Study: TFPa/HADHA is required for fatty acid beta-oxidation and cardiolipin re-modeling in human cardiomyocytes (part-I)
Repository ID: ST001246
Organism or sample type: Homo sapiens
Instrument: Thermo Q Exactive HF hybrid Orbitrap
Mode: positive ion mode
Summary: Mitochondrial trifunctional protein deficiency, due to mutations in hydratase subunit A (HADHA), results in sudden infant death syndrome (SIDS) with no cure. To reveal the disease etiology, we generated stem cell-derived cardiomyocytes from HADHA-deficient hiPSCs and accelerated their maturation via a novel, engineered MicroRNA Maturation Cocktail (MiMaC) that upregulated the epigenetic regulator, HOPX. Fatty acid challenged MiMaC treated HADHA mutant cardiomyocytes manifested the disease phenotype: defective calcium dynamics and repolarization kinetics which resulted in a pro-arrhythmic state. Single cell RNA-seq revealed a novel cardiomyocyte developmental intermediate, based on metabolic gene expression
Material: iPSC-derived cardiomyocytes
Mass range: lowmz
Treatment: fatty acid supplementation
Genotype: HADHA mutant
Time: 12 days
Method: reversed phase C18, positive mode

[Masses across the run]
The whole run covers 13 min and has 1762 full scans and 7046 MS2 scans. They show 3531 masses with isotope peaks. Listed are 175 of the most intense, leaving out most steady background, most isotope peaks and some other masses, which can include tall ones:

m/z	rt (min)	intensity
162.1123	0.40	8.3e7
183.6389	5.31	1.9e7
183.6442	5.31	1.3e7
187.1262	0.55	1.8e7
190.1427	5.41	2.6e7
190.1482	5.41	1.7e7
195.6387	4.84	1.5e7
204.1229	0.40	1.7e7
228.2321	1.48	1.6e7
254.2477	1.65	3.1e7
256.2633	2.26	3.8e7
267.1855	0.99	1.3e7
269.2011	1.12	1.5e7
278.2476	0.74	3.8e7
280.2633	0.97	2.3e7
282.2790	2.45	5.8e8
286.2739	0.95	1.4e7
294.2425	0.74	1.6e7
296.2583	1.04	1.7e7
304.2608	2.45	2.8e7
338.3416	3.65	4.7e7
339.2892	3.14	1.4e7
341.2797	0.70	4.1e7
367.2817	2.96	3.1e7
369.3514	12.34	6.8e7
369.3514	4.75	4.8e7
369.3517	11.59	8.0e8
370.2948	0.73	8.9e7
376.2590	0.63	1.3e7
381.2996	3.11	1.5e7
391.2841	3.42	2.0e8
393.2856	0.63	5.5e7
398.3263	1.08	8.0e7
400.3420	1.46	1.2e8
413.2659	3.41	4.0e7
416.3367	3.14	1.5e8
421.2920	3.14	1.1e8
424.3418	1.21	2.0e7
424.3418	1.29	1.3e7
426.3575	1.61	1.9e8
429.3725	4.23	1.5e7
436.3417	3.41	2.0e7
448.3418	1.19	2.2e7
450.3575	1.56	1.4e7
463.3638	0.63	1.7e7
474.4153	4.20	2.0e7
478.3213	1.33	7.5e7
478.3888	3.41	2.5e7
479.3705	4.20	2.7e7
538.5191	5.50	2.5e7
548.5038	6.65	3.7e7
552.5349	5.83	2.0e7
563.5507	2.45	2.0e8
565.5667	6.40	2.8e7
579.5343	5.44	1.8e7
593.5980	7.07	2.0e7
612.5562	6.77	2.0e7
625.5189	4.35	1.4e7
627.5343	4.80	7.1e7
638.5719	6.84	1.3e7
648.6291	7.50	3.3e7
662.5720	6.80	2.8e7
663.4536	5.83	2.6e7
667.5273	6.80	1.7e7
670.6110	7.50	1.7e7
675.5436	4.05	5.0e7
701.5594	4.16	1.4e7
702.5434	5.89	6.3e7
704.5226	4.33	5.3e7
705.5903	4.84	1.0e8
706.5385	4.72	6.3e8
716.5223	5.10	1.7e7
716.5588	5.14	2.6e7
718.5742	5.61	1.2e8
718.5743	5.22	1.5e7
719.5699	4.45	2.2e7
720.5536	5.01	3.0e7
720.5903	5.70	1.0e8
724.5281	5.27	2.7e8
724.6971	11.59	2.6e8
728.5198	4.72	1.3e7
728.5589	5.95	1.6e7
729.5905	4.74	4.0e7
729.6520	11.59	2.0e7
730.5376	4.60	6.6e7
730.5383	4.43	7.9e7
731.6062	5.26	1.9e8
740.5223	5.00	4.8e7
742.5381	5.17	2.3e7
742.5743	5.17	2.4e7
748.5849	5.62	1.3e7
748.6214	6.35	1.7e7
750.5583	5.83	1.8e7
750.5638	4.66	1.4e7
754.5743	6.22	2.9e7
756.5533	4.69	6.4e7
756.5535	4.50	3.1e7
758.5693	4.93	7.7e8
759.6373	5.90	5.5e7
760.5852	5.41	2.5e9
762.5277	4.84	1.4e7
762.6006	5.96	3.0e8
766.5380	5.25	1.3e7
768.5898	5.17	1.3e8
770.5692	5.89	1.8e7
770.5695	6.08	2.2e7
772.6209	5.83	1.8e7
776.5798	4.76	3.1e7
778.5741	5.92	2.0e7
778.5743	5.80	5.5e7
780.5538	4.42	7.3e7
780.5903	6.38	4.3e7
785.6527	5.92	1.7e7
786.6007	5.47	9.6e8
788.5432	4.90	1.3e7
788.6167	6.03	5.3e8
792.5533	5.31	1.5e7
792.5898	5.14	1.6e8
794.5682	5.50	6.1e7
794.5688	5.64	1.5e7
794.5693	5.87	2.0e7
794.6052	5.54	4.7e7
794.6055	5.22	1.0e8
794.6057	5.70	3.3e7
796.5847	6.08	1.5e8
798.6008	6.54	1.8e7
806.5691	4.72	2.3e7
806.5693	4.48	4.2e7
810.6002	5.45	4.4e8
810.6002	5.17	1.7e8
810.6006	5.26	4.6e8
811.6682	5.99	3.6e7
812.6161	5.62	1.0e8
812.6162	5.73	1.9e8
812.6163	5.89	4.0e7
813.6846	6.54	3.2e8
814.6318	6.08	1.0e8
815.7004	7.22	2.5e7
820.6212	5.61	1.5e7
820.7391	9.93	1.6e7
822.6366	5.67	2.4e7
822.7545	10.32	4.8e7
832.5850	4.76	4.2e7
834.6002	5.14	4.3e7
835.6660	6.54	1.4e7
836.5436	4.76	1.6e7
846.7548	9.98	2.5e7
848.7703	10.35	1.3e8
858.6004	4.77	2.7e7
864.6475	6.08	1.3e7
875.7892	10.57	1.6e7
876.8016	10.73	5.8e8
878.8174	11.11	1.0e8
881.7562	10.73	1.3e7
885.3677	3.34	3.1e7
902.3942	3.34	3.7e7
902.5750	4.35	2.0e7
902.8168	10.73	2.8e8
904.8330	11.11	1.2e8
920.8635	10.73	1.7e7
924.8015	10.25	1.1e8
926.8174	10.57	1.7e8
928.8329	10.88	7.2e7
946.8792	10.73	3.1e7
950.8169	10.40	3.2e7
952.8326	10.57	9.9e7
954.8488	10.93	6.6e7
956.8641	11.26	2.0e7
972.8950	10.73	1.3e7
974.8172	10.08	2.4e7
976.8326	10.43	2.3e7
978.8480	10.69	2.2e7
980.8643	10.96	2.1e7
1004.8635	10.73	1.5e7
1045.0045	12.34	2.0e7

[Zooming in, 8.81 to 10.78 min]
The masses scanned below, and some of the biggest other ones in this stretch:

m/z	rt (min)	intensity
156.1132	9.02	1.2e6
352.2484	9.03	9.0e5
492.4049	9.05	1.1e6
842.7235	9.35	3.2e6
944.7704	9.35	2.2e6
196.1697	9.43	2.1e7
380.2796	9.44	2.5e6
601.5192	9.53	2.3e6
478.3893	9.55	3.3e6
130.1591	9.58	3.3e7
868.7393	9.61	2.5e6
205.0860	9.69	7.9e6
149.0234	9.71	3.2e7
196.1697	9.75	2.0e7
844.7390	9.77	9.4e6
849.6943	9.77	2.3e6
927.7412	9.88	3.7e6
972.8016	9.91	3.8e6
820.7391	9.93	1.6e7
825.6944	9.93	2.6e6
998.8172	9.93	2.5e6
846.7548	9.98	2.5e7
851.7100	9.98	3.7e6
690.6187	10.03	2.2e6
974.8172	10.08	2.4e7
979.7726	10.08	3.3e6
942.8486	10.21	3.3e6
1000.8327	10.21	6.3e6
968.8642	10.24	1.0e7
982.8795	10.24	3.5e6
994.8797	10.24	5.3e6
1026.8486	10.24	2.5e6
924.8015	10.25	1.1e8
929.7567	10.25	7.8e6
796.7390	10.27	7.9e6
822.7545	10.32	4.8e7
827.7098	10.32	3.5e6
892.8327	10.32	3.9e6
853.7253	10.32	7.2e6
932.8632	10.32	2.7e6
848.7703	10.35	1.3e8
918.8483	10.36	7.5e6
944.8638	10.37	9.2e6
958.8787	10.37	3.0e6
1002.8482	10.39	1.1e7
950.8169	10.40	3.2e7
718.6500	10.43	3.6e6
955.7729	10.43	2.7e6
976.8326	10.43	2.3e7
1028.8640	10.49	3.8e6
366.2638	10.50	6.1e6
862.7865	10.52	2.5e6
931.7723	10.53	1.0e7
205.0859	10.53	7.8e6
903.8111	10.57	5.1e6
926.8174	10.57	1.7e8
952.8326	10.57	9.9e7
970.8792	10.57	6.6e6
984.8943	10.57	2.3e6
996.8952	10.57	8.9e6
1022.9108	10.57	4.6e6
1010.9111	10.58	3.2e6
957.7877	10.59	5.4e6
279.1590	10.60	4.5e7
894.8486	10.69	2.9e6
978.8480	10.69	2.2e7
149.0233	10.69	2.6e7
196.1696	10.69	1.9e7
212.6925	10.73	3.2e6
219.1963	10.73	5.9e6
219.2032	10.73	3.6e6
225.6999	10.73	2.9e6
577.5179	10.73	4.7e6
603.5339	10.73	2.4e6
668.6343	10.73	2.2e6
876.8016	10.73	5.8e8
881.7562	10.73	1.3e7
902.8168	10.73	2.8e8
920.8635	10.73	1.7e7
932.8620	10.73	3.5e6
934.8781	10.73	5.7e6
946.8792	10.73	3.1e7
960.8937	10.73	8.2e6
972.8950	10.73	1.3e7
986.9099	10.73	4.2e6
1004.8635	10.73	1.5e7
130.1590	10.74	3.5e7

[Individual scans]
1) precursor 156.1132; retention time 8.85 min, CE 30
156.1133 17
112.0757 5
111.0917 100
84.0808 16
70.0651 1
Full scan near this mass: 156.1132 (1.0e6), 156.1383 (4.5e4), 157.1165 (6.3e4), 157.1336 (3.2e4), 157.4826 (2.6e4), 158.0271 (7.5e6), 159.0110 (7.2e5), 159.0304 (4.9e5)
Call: C7H14N3O+; most likely C7H13N3O as [M+H]+. No structure assigned. Estimated probability 0.71.
Peaks:
84.0808: C5H10N+ loss of C2H4N2O
111.0917: C6H11N2+ loss of CH3NO
112.0757: C6H10NO+ loss of CH4N2
156.1133: precursor

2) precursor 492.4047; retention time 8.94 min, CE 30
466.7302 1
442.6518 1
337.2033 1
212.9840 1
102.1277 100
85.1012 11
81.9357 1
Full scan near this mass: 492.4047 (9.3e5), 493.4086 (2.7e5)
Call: Ion formula probably C30H54NO4+. Estimated probability 0.51.
Peaks:
85.1012: C6H13+
102.1277: C6H16N+

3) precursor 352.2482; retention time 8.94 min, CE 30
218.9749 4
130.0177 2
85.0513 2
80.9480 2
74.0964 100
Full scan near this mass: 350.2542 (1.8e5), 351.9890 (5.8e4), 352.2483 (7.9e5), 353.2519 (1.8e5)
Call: Ion formula probably C20H34NO4+. A better scan would help confirm this. Estimated probability 0.90.
Peaks:
74.0964: C4H12N+

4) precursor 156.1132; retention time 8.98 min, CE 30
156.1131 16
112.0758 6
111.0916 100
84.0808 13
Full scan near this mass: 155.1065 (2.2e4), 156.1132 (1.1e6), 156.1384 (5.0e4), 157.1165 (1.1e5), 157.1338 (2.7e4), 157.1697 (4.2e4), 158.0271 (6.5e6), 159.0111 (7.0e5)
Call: C7H14N3O+; most likely C7H13N3O as [M+H]+. No structure assigned. Estimated probability 0.71.
Peaks:
84.0808: C5H10N+ loss of C2H4N2O
111.0916: C6H11N2+ loss of CH3NO
112.0758: C6H10NO+ loss of CH4N2
156.1131: precursor

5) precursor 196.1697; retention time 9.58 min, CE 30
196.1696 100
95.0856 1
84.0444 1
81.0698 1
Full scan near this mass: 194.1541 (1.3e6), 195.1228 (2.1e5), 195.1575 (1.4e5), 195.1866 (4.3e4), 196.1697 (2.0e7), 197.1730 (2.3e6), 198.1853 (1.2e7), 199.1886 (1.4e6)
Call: Ion formula C12H22NO+; adduct and structure open. Estimated probability 1.00.
Peaks:
81.0698: C6H9+
84.0444: C4H6NO+
95.0856: C7H11+
196.1696: precursor

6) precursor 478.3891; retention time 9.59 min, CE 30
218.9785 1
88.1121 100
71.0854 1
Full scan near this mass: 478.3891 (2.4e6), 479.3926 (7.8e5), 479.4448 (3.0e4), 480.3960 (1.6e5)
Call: Ion formula C29H52NO4+; adduct and structure open. Estimated probability 0.93.
Peaks:
88.1121: C5H14N+

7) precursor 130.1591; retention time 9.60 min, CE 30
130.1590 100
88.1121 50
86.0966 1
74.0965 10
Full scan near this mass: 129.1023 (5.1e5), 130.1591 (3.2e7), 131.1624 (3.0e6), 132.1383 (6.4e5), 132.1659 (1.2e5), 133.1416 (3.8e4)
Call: Ion formula C8H20N+; adduct and structure open. Estimated probability 1.00.
Peaks:
74.0965: C4H12N+ loss of C4H8
88.1121: C5H14N+ loss of C3H6
130.1590: precursor

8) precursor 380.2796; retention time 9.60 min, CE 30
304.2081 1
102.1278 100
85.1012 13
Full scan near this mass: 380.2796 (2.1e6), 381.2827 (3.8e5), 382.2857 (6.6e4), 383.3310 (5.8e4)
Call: Ion formula C22H38NO4+; adduct and structure open. Estimated probability 0.93.
Peaks:
85.1012: C6H13+
102.1278: C6H16N+

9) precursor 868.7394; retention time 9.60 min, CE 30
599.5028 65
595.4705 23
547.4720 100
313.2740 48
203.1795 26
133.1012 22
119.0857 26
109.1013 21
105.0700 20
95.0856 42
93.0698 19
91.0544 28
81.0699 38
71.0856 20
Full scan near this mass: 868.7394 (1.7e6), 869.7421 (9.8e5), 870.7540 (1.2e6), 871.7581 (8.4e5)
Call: Level 3: TG 52:6 | C55H94O6 | [M+NH4]+.
Peaks:
71.0856: C5H11+
81.0699: C6H9+
91.0544: C7H7+
93.0698: C7H9+
95.0856: C7H11+
105.0700: C8H9+
109.1013: C8H13+
119.0857: C9H11+
133.1012: C10H13+
203.1795: C15H23+
313.2740: C19H37O3+
547.4720: C35H63O4+
595.4705: C39H63O4+
599.5028: C39H67O4+

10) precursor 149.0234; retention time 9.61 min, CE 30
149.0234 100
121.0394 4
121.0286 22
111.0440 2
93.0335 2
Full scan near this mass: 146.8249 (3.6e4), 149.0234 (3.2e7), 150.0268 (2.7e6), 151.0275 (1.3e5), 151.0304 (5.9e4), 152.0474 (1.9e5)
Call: Ion formula C8H5O3+; adduct and structure open. Estimated probability 1.00.
Peaks:
93.0335: C6H5O+ loss of C2O2
121.0286: C7H5O2+ loss of CO
149.0234: precursor

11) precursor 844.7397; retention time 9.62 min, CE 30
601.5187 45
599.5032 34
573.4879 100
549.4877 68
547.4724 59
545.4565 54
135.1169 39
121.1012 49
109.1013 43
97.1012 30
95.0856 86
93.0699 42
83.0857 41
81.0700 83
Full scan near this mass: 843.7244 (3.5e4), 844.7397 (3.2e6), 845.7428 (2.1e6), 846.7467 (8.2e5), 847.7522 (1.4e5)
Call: Level 3: TG 50:4 | C53H94O6 | [M+NH4]+.
Peaks:
81.0700: C6H9+
83.0857: C6H11+
93.0699: C7H9+
95.0856: C7H11+
97.1012: C7H13+
109.1013: C8H13+
121.1012: C9H13+
135.1169: C10H15+
545.4565: C35H61O4+
547.4724: C35H63O4+
549.4877: C35H65O4+
573.4879: C37H65O4+
599.5032: C39H67O4+
601.5187: C39H69O4+

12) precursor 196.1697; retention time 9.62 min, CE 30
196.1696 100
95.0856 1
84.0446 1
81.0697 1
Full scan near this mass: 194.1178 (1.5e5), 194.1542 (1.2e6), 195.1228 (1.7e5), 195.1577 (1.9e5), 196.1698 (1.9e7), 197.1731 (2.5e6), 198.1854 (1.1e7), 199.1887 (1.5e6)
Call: Ion formula C12H22NO+; adduct and structure open. Estimated probability 1.00.
Peaks:
81.0697: C6H9+
84.0446: C4H6NO+
95.0856: C7H11+
196.1696: precursor

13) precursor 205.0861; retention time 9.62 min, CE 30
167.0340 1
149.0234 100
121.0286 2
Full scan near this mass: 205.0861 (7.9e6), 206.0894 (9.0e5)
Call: Ion formula C12H13O3+; adduct and structure open. Estimated probability 0.98.
Peaks:
149.0234: C8H5O3+ loss of C4H8

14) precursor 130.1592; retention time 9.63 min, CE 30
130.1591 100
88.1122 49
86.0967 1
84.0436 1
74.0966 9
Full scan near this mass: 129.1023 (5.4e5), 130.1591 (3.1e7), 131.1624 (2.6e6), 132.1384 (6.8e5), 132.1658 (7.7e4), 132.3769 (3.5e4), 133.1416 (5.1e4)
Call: Ion formula C8H20N+; adduct and structure open. Estimated probability 1.00. Likely class: Organonitrogen compounds.
Peaks:
74.0966: C4H12N+ loss of C4H8
88.1122: C5H14N+ loss of C3H6
130.1591: precursor

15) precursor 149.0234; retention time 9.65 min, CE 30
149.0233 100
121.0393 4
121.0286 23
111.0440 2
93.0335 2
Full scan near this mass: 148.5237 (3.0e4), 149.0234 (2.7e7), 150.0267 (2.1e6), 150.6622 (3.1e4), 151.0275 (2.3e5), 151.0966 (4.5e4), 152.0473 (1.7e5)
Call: Ion formula C8H5O3+; adduct and structure open. Estimated probability 1.00.
Peaks:
93.0335: C6H5O+ loss of C2O2
121.0286: C7H5O2+ loss of CO
149.0233: precursor

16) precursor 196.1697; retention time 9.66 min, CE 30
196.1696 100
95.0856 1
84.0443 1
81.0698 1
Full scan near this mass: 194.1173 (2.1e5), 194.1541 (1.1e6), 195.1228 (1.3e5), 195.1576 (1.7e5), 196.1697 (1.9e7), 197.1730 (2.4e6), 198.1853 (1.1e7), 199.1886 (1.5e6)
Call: Ion formula C12H22NO+; adduct and structure open. Estimated probability 1.00.
Peaks:
81.0698: C6H9+
84.0443: C4H6NO+
95.0856: C7H11+
196.1696: precursor

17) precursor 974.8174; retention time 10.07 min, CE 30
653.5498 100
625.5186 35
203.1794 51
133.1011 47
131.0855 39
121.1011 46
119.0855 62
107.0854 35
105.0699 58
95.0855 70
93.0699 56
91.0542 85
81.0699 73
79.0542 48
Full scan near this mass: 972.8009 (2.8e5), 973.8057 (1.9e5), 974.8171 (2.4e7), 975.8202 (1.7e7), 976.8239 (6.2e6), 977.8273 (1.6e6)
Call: [M+NH4]+ of TG 60:9, C63H104O6 (rule-based lipid annotation).
Peaks:
79.0542: C6H7+
81.0699: C6H9+
91.0542: C7H7+
93.0699: C7H9+
95.0855: C7H11+
105.0699: C8H9+
107.0854: C8H11+
119.0855: C9H11+
121.1011: C9H13+
131.0855: C10H11+
133.1011: C10H13+
203.1794: C15H23+
625.5186: C41H69O4+
653.5498: C43H73O4+

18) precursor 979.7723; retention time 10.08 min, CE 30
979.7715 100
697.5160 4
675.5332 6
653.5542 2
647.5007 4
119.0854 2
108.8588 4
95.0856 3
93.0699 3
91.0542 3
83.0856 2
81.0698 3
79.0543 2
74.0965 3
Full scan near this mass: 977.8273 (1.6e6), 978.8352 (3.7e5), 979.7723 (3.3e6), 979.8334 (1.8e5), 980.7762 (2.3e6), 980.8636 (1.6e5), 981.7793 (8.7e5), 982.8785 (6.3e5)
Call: Elutes with scan 17, and together they fit one molecule, C63H104O6, as [M+NH4]+ there and [M+Na]+ here. So this ion is probably C63H104NaO6+.
Peaks:
79.0543: C6H7+
81.0698: C6H9+
83.0856: C6H11+
91.0542: C7H7+
93.0699: C7H9+
95.0856: C7H11+
119.0854: C9H11+
647.5007: C41H68NaO4+
697.5160: C45H70NaO4+
979.7715: precursor

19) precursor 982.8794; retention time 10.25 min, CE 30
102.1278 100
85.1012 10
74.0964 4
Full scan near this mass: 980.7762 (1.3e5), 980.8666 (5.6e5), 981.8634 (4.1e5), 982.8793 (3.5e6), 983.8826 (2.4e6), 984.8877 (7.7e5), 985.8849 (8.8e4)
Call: Ion formula probably C63H116NO6+. Estimated probability 0.77. Likely class: Glycerolipids.
Peaks:
85.1012: C6H13+

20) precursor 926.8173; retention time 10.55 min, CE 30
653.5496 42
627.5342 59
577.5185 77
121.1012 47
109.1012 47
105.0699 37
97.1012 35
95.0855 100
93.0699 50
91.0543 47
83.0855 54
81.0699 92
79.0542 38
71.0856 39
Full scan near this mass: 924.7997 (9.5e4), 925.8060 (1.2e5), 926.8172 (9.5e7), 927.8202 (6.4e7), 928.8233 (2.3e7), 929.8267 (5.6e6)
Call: triacylglycerol; TG 56:5; C59H104O6; [M+NH4]+.
Peaks:
71.0856: C5H11+
79.0542: C6H7+
81.0699: C6H9+
83.0855: C6H11+
91.0543: C7H7+
93.0699: C7H9+
95.0855: C7H11+
97.1012: C7H13+
105.0699: C8H9+
109.1012: C8H13+
121.1012: C9H13+
577.5185: C37H69O4+
627.5342: C41H71O4+
653.5496: C43H73O4+

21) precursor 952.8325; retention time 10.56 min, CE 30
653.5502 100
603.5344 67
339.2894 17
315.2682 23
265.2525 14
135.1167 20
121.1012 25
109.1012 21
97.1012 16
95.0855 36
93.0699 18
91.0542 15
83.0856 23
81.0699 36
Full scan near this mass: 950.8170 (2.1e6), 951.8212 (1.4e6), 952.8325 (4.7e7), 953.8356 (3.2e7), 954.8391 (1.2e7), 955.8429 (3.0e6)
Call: triacylglycerol; TG 58:6; C61H106O6; [M+NH4]+. Sum composition; the individual chains are not resolved.
Peaks:
81.0699: C6H9+
83.0856: C6H11+
91.0542: C7H7+
93.0699: C7H9+
95.0855: C7H11+
97.1012: C7H13+
109.1012: C8H13+
121.1012: C9H13+
135.1167: C10H15+
265.2525: C18H33O+
315.2682: C22H35O+
339.2894: C21H39O3+
603.5344: C39H71O4+
653.5502: C43H73O4+

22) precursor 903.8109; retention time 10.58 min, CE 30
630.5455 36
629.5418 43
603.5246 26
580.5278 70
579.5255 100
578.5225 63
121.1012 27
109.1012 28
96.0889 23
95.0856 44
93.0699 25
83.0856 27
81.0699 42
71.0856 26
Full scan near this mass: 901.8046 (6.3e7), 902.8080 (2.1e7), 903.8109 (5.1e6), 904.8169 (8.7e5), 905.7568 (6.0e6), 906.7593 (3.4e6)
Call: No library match. No confident formula. Low-mass fragments fit 121.1012 C9H13+, 109.1012 C8H13+, 95.0856 C7H11+, 93.0699 C7H9+, 83.0856 C6H11+, 81.0699 C6H9+, 71.0856 C5H11+.

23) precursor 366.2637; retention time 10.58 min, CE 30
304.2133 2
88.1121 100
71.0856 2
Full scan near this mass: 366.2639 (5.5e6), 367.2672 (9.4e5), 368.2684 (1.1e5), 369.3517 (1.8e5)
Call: Ion formula probably C21H36NO4+. A better scan would help confirm this. Estimated probability 0.89.
Peaks:
88.1121: C5H14N+

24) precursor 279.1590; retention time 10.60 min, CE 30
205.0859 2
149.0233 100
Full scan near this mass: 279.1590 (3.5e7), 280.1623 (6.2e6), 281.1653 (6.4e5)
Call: [M+H]+ of C16H22O4; a weak lead is Dibutyl phthalate, CCCCOC(=O)c1ccccc1C(=O)OCCCC or something close to it. Estimated probability 0.58.
Ranked candidates for C16H22O4 [M+H]+:
0.44 Dibutyl phthalate, CCCCOC(=O)c1ccccc1C(=O)OCCCC
0.06 Diisobutyl phthalate, CC(C)COC(=O)c1ccccc1C(=O)OCC(C)C
0.05 Octyl hydrogen phthalate, CCCCCCCCOC(=O)c1ccccc1C(=O)O
0.03 Butyl isobutyl phthalate, CCCCOC(=O)c1ccccc1C(=O)OCC(C)C
0.42 other
Peaks:
149.0233: C8H5O3+

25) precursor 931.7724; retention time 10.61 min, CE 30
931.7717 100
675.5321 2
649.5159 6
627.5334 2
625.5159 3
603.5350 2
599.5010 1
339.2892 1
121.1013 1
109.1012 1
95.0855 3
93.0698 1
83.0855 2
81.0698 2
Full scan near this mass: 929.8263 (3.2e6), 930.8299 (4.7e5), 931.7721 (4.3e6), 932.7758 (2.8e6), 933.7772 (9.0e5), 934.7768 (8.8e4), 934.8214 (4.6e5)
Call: C59H104NaO6+; most likely C59H104O6 as [M+Na]+. No structure assigned. Estimated probability 0.88. Likely class: Glycerolipids.
Peaks:
81.0698: C6H9+
83.0855: C6H11+
93.0698: C7H9+
95.0855: C7H11+
109.1012: C8H13+
121.1013: C9H13+
339.2892: C21H39O3+
599.5010: C37H68NaO4+
603.5350: C39H71O4+
625.5159: C39H70NaO4+
649.5159: C41H70NaO4+
675.5321: C43H72NaO4+
931.7717: precursor

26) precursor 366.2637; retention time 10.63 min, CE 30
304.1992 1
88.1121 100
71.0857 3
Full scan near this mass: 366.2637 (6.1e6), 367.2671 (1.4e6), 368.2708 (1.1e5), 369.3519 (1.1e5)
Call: Ion formula C21H36NO4+; adduct and structure open. Estimated probability 0.91.
Peaks:
88.1121: C5H14N+

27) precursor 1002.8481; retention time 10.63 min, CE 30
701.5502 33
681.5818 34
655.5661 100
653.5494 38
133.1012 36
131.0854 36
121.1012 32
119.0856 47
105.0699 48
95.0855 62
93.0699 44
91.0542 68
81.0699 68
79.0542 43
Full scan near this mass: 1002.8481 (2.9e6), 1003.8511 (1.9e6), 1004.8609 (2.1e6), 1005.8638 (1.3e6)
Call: Lipid: TG 62:9 (C65H108O6, [M+NH4]+). Only the total of carbons and double bonds is known.
Peaks:
79.0542: C6H7+
81.0699: C6H9+
91.0542: C7H7+
93.0699: C7H9+
95.0855: C7H11+
105.0699: C8H9+
119.0856: C9H11+
121.1012: C9H13+
131.0854: C10H11+
133.1012: C10H13+
653.5494: C43H73O4+
655.5661: C43H75O4+
681.5818: C45H77O4+
701.5502: C47H73O4+

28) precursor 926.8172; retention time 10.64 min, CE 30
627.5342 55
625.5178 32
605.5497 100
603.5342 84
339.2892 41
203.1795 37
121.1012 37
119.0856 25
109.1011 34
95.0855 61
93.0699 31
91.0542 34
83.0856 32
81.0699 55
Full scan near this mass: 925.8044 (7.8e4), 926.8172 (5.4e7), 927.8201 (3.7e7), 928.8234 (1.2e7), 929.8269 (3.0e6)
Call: Appears at about the same time as scan 25, and together they fit one molecule, C59H104O6, as [M+Na]+ there and [M+NH4]+ here. Lipid: TG 56:5 (C59H104O6, [M+NH4]+). Sum composition; the individual chains are not resolved.
Peaks:
81.0699: C6H9+
83.0856: C6H11+
91.0542: C7H7+
93.0699: C7H9+
95.0855: C7H11+
109.1011: C8H13+
119.0856: C9H11+
121.1012: C9H13+
203.1795: C15H23+
339.2892: C21H39O3+
603.5342: C39H71O4+
605.5497: C39H73O4+
625.5178: C41H69O4+
627.5342: C41H71O4+

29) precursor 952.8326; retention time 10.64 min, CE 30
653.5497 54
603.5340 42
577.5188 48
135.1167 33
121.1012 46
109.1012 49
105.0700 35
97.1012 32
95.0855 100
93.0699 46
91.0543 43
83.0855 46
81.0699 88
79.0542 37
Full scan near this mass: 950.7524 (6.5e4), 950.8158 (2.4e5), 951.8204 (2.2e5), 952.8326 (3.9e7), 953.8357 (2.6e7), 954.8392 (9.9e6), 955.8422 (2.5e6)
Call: Level 3: TG 58:6 | C61H106O6 | [M+NH4]+.
Peaks:
79.0542: C6H7+
81.0699: C6H9+
83.0855: C6H11+
91.0543: C7H7+
93.0699: C7H9+
95.0855: C7H11+
97.1012: C7H13+
105.0700: C8H9+
109.1012: C8H13+
121.1012: C9H13+
135.1167: C10H15+
577.5188: C37H69O4+
603.5340: C39H71O4+
653.5497: C43H73O4+

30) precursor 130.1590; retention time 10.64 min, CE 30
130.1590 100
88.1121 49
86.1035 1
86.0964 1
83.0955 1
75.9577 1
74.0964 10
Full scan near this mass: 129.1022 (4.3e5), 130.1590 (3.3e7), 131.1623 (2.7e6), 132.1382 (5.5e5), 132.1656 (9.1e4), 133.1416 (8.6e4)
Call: Ion formula C8H20N+; adduct and structure open. Estimated probability 1.00. Likely class: Organonitrogen compounds.
Peaks:
74.0964: C4H12N+ loss of C4H8
88.1121: C5H14N+ loss of C3H6
130.1590: precursor

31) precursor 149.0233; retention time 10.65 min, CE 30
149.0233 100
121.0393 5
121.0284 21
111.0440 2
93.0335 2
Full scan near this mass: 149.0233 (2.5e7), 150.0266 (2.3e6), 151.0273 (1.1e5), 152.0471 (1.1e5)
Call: Ion formula C8H5O3+; adduct and structure open. Estimated probability 1.00.
Peaks:
93.0335: C6H5O+ loss of C2O2
121.0284: C7H5O2+ loss of CO
149.0233: precursor

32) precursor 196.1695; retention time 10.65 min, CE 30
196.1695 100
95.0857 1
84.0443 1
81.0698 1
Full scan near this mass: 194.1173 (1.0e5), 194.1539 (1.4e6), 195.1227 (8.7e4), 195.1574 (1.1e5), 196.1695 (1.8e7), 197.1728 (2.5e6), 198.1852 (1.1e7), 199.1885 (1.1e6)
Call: Ion formula C12H22NO+; adduct and structure open. Estimated probability 1.00.
Peaks:
81.0698: C6H9+
84.0443: C4H6NO+
95.0857: C7H11+
196.1695: precursor

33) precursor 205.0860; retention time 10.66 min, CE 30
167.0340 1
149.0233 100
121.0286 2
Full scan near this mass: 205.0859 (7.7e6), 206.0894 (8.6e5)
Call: Ion formula C12H13O3+; adduct and structure open. Estimated probability 0.99.
Peaks:
149.0233: C8H5O3+ loss of C4H8

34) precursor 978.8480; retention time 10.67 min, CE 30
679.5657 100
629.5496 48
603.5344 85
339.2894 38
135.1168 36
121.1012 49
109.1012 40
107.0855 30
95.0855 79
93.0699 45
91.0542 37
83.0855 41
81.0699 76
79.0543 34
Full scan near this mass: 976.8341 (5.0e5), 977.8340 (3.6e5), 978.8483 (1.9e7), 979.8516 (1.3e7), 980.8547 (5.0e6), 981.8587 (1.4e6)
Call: Level 3: TG 60:7 | C63H108O6 | [M+NH4]+.
Peaks:
79.0543: C6H7+
81.0699: C6H9+
83.0855: C6H11+
91.0542: C7H7+
93.0699: C7H9+
95.0855: C7H11+
107.0855: C8H11+
109.1012: C8H13+
121.1012: C9H13+
135.1168: C10H15+
339.2894: C21H39O3+
603.5344: C39H71O4+
629.5496: C41H73O4+
679.5657: C45H75O4+

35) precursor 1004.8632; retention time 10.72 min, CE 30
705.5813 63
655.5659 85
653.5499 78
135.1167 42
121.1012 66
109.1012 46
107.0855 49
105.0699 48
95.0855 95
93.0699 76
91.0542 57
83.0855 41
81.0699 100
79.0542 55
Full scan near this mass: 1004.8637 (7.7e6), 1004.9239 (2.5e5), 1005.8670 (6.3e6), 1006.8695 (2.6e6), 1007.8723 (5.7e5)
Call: [M+NH4]+ of TG 62:8, C65H110O6 (rule-based lipid annotation).
Peaks:
79.0542: C6H7+
81.0699: C6H9+
83.0855: C6H11+
91.0542: C7H7+
93.0699: C7H9+
95.0855: C7H11+
105.0699: C8H9+
107.0855: C8H11+
109.1012: C8H13+
121.1012: C9H13+
135.1167: C10H15+
653.5499: C43H73O4+
655.5659: C43H75O4+
705.5813: C47H77O4+

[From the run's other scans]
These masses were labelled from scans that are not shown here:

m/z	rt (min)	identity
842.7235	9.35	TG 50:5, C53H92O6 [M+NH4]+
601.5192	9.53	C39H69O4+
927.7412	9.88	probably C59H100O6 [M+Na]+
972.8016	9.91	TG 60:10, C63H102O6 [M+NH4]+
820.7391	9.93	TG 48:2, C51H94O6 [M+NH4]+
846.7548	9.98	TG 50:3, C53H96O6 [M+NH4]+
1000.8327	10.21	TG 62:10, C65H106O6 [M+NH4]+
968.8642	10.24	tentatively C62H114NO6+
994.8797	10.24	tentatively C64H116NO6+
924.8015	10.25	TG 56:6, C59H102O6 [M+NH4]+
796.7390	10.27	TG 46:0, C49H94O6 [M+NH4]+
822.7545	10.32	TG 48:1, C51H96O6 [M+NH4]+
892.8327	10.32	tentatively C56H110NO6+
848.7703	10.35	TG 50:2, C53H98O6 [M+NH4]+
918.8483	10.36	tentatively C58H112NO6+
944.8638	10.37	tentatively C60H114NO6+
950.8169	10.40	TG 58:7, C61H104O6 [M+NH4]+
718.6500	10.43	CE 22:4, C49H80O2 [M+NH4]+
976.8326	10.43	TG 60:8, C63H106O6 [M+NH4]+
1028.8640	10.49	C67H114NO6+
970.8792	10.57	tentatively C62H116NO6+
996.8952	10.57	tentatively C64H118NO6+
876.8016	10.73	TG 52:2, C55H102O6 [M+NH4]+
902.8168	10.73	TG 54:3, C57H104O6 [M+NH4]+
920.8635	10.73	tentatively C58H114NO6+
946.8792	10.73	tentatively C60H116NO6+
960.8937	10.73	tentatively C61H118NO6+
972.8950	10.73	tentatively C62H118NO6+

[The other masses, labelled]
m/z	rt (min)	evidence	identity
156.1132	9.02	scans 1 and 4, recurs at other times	probably C7H13N3O [M+H]+ (perhaps background, or a peak's tail)
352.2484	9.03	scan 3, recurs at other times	tentatively C20H34NO4+ (perhaps background, or a peak's tail)
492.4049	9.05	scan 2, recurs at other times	tentatively C30H54NO4+ (perhaps background, or a peak's tail)
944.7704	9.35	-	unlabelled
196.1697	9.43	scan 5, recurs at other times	C12H22NO+ (perhaps background, or a peak's tail)
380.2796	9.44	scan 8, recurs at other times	C22H38NO4+ (perhaps background, or a peak's tail)
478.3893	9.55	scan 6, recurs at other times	C29H52NO4+ (perhaps background, or a peak's tail)
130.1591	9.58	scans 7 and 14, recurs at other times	C8H20N+ (perhaps background, or a peak's tail)
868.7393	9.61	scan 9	TG 52:6, C55H94O6 [M+NH4]+
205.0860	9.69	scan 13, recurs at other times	C12H13O3+ (perhaps background, or a peak's tail)
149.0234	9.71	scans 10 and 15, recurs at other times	C8H5O3+ (perhaps background, or a peak's tail)
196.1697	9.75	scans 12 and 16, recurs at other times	C12H22NO+ (perhaps background, or a peak's tail)
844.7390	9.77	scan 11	TG 50:4, C53H94O6 [M+NH4]+
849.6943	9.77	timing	probably [M+Na]+ of the molecule that gives 844.7390 (TG 50:4)
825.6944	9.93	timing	probably [M+Na]+ of the molecule that gives 820.7391 (TG 48:2)
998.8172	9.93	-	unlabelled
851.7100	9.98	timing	probably [M+Na]+ of the molecule that gives 846.7548 (TG 50:3)
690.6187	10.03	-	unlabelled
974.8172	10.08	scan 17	TG 60:9, C63H104O6 [M+NH4]+
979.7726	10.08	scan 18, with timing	probably [M+Na]+ of the molecule that gives 974.8172 (TG 60:9)
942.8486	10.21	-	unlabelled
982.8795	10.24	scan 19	tentatively C63H116NO6+
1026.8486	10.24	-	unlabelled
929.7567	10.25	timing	probably [M+Na]+ of the molecule that gives 924.8015 (TG 56:6)
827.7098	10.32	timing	probably [M+Na]+ of the molecule that gives 822.7545 (TG 48:1)
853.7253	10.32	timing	probably [M+Na]+ of the molecule that gives 848.7703 (TG 50:2)
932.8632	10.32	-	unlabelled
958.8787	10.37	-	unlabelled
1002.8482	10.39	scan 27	TG 62:9, C65H108O6 [M+NH4]+
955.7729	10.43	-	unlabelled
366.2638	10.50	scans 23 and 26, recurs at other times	tentatively C21H36NO4+ (perhaps background, or a peak's tail)
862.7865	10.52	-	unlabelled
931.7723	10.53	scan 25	probably C59H104O6 [M+Na]+
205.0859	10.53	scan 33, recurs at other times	C12H13O3+ (perhaps background, or a peak's tail)
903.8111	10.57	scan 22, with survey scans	probably an isotope peak of 900.8015
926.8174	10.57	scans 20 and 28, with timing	probably [M+NH4]+ of the molecule that gives 931.7723 (C59H104O6)
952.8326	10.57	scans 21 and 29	TG 58:6, C61H106O6 [M+NH4]+
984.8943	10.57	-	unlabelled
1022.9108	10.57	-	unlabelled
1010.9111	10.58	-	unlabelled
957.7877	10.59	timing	probably [M+Na]+ of the molecule that gives 952.8326 (TG 58:6)
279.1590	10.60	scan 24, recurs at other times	tentatively Dibutyl phthalate or an isomer, C16H22O4 [M+H]+, usually a lab contaminant (perhaps background, or a peak's tail)
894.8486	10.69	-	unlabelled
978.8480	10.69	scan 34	TG 60:7, C63H108O6 [M+NH4]+
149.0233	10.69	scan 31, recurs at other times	C8H5O3+ (perhaps background, or a peak's tail)
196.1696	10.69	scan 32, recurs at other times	C12H22NO+ (perhaps background, or a peak's tail)
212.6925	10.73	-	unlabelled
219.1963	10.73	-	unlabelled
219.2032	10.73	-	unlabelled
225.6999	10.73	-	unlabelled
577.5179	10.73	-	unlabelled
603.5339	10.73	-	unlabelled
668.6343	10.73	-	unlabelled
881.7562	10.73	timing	probably [M+Na]+ of the molecule that gives 876.8016 (TG 52:2)
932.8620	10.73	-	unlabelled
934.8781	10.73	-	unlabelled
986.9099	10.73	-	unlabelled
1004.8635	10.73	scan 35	TG 62:8, C65H110O6 [M+NH4]+
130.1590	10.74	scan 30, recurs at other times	C8H20N+ (perhaps background, or a peak's tail)

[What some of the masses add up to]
- At 9.77 min, 2 masses probably come from one molecule, TG 50:4 (C53H94O6): 844.7390 [M+NH4]+ and 849.6943 [M+Na]+.
- At 9.93 min, 2 masses probably come from one molecule, TG 48:2 (C51H94O6): 820.7391 [M+NH4]+ and 825.6944 [M+Na]+.
- At 9.98 min, 2 masses probably come from one molecule, TG 50:3 (C53H96O6): 846.7548 [M+NH4]+ and 851.7100 [M+Na]+.
- At 10.08 min, 2 masses probably come from one molecule, TG 60:9 (C63H104O6): 974.8172 [M+NH4]+ and 979.7726 [M+Na]+.
- At 10.25 min, 2 masses probably come from one molecule, TG 56:6 (C59H102O6): 924.8015 [M+NH4]+ and 929.7567 [M+Na]+.
- At 10.32 min, 2 masses probably come from one molecule, TG 48:1 (C51H96O6): 822.7545 [M+NH4]+ and 827.7098 [M+Na]+.
- At 10.35 min, 2 masses probably come from one molecule, TG 50:2 (C53H98O6): 848.7703 [M+NH4]+ and 853.7253 [M+Na]+.
- At 10.53 min, 2 masses probably come from one molecule, C59H104O6: 931.7723 [M+Na]+ and 926.8174 [M+NH4]+.
- At 10.57 min, 2 masses probably come from one molecule, TG 58:6 (C61H106O6): 952.8326 [M+NH4]+ and 957.7877 [M+Na]+.
- At 10.73 min, 2 masses probably come from one molecule, TG 52:2 (C55H102O6): 876.8016 [M+NH4]+ and 881.7562 [M+Na]+.